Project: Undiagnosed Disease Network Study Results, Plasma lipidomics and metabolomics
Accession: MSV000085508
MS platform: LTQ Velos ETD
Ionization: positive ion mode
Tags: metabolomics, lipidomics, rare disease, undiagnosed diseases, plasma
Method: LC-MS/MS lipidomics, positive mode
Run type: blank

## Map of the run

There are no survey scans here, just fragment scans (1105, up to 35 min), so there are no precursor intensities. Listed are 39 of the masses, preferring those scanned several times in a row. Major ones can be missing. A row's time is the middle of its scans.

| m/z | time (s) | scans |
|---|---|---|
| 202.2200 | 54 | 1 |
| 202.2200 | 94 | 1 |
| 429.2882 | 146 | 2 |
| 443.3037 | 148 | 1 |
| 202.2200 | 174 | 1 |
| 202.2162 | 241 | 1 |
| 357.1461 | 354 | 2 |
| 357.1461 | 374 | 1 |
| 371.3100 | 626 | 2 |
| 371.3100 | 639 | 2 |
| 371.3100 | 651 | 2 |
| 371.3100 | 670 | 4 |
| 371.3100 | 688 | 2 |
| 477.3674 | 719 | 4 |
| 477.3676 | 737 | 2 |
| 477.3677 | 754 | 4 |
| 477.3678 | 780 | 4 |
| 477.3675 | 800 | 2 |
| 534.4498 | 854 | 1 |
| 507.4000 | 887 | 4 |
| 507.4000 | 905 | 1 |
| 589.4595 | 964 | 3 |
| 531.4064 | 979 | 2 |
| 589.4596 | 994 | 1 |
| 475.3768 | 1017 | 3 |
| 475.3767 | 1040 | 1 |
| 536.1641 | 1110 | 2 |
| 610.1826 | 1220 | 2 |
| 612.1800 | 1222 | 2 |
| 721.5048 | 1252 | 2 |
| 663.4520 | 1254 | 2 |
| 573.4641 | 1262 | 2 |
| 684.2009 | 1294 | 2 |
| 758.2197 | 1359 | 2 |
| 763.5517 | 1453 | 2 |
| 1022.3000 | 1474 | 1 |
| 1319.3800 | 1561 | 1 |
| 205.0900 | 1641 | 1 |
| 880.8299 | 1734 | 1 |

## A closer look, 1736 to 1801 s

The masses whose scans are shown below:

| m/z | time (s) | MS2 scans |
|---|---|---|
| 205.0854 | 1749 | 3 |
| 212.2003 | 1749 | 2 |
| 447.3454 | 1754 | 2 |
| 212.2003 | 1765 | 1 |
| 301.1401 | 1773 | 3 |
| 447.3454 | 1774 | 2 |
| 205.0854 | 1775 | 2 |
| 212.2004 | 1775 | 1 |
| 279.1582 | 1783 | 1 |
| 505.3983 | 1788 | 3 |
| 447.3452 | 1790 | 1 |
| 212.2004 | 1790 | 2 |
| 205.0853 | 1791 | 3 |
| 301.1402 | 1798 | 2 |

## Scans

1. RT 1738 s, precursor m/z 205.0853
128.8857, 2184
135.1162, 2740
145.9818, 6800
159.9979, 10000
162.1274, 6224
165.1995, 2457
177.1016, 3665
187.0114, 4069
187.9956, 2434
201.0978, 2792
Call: The ion is C12H13O3+. This scan alone may not settle the call.

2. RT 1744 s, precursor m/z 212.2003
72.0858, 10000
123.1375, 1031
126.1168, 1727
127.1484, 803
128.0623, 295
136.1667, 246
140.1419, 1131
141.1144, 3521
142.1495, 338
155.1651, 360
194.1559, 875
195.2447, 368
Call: Ion formula probably C13H26NO+. This scan alone may not settle the call. Some main peaks are unassigned, so the spectrum may be mixed.

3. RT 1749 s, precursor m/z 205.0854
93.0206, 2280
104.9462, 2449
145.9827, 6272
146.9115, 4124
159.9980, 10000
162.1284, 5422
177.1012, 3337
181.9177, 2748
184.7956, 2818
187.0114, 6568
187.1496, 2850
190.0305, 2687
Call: The ion is C12H13O3+. This scan alone may not settle the call.

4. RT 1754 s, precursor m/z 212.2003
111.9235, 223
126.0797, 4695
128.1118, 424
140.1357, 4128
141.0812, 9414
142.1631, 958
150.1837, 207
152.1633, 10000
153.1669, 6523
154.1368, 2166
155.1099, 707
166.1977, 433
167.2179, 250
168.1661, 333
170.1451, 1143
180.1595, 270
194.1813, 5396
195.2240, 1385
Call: Ion formula probably C13H26NO+. This scan alone may not settle the call. Some main peaks are unassigned, so the spectrum may be mixed.

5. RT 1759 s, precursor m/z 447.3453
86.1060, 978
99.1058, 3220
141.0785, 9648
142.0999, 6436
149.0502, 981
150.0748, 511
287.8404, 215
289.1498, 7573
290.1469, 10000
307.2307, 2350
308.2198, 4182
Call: Ion formula probably C28H47O4+. This scan alone may not settle the call. Some main peaks are unassigned, so the spectrum may be mixed.

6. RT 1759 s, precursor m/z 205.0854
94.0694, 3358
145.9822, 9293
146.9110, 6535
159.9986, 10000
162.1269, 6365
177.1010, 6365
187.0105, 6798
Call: Ion formula probably C12H13O3+. This scan alone may not settle the call.

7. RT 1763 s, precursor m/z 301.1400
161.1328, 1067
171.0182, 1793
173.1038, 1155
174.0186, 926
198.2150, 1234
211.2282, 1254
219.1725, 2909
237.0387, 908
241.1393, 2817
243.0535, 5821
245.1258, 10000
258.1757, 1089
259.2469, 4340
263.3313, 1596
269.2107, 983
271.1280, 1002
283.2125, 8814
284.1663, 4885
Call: Ion formula probably C16H22NaO4+. This scan alone may not settle the call. Some main peaks are unassigned, so the spectrum may be mixed.

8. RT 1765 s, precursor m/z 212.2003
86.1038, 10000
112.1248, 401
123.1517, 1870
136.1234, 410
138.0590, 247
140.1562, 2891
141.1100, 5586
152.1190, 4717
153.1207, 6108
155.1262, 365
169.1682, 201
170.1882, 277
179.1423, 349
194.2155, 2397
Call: Ion formula probably C13H26NO+. This scan alone may not settle the call. Some main peaks are unassigned, so the spectrum may be mixed.

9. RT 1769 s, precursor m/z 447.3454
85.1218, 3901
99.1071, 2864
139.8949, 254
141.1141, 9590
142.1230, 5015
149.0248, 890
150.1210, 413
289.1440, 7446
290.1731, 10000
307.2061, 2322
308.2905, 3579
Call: Ion formula probably C28H47O4+. This scan alone may not settle the call. Some main peaks are unassigned, so the spectrum may be mixed.

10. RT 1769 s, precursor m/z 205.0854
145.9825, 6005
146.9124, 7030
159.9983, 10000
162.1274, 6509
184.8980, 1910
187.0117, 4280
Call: Ion formula probably C12H13O3+. This scan alone may not settle the call.

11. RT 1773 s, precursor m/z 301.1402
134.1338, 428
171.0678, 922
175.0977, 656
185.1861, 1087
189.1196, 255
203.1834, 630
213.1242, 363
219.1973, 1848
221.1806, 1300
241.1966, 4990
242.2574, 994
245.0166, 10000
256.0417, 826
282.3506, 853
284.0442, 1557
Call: Ion formula probably C16H22NaO4+. This scan alone may not settle the call.

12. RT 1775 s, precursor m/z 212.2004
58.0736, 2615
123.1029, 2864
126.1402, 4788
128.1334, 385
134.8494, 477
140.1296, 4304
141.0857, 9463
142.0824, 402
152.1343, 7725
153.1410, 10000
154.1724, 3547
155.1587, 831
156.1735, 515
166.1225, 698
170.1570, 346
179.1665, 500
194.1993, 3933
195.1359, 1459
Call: Ion formula probably C13H26NO+. Some main peaks are unassigned, so the spectrum may be mixed.

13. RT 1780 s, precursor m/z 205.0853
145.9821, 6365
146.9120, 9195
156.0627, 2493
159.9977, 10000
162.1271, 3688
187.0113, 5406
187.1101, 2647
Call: Ion formula probably C12H13O3+. This scan alone may not settle the call.

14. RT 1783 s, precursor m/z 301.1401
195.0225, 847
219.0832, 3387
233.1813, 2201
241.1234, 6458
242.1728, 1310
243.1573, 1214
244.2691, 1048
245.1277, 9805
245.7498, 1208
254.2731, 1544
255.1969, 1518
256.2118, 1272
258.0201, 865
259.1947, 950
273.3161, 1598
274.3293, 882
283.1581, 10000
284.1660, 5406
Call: Ion formula probably C16H22NaO4+. This scan alone may not settle the call. Some main peaks are unassigned, so the spectrum may be mixed.

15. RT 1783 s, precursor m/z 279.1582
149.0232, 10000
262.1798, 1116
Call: C16H23O4+; most likely C16H22O4 as [M+H]+. No structure assigned. Estimated probability 0.98.
Fragment ions:
149.0232 C8H5O3+

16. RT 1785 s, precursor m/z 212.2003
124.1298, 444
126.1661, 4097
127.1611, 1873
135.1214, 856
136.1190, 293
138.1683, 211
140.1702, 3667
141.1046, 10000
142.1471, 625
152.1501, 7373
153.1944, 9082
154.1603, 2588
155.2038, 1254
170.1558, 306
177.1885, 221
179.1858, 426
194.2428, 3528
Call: Ion formula probably C13H26NO+. This scan alone may not settle the call. Some main peaks are unassigned, so the spectrum may be mixed.

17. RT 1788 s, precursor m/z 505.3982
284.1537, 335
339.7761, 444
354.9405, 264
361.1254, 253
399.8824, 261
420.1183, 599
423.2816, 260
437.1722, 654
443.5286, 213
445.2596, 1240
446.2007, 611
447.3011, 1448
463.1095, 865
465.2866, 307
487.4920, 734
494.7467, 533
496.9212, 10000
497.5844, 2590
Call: Ion formula probably C30H53N2O4+. This scan alone may not settle the call. Some main peaks are unassigned, so the spectrum may be mixed.

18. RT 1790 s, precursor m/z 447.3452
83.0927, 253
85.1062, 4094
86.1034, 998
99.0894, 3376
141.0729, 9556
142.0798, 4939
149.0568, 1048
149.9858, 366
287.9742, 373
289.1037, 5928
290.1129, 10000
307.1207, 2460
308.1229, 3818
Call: Ion formula probably C28H47O4+. This scan alone may not settle the call. Some main peaks are unassigned, so the spectrum may be mixed.

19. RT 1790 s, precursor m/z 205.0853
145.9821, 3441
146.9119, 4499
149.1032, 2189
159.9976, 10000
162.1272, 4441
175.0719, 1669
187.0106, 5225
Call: The ion is C12H13O3+. This scan alone may not settle the call.

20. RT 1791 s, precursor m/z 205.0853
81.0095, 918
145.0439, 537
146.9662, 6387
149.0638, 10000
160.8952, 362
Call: Ion formula probably C12H13O3+. This scan alone may not settle the call. Some main peaks are unassigned, so the spectrum may be mixed.

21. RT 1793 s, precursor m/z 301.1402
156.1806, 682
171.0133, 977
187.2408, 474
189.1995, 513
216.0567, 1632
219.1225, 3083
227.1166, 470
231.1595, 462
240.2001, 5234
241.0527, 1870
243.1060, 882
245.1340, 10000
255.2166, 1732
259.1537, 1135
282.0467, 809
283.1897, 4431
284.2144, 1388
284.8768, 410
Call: Ion formula probably C16H22NaO4+. This scan alone may not settle the call. Some main peaks are unassigned, so the spectrum may be mixed.

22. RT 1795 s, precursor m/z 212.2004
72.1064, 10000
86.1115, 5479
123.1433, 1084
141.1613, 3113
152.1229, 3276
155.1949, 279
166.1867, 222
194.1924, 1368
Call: Ion formula probably C13H26NO+. This scan alone may not settle the call. Some main peaks are unassigned, so the spectrum may be mixed.

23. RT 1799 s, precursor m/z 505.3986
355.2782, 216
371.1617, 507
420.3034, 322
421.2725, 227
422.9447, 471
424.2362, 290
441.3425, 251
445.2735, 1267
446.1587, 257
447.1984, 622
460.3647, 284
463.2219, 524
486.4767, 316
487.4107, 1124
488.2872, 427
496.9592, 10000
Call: Ion formula probably C30H53N2O4+. This scan alone may not settle the call. Some main peaks are unassigned, so the spectrum may be mixed.

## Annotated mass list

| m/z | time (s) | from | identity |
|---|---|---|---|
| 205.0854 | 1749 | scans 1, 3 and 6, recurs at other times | probably C12H13O3+ (perhaps background, or a peak's tail) |
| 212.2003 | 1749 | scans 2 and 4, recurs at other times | tentatively C13H26NO+ (the spectrum may be mixed) (perhaps background, or a peak's tail) |
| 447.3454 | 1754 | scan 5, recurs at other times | tentatively C28H47O4+ (the spectrum may be mixed) (perhaps background, or a peak's tail) |
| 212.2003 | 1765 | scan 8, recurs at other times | tentatively C13H26NO+ (the spectrum may be mixed) (perhaps background, or a peak's tail) |
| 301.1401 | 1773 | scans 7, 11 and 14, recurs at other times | tentatively C16H22NaO4+ (the spectrum may be mixed) (perhaps background, or a peak's tail) |
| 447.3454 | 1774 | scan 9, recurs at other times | tentatively C28H47O4+ (the spectrum may be mixed) (perhaps background, or a peak's tail) |
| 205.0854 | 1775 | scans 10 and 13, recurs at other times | tentatively C12H13O3+ (perhaps background, or a peak's tail) |
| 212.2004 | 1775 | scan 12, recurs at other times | tentatively C13H26NO+ (the spectrum may be mixed) (perhaps background, or a peak's tail) |
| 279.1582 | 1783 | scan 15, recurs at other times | probably C16H22O4 [M+H]+ (perhaps background, or a peak's tail) |
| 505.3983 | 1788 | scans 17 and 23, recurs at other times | tentatively C30H53N2O4+ (the spectrum may be mixed) (perhaps background, or a peak's tail) |
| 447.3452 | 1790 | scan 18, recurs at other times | tentatively C28H47O4+ (the spectrum may be mixed) (perhaps background, or a peak's tail) |
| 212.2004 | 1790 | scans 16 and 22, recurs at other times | tentatively C13H26NO+ (the spectrum may be mixed) (perhaps background, or a peak's tail) |
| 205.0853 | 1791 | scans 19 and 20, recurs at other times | probably C12H13O3+ (perhaps background, or a peak's tail) |
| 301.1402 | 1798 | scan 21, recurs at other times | tentatively C16H22NaO4+ (the spectrum may be mixed) (perhaps background, or a peak's tail) |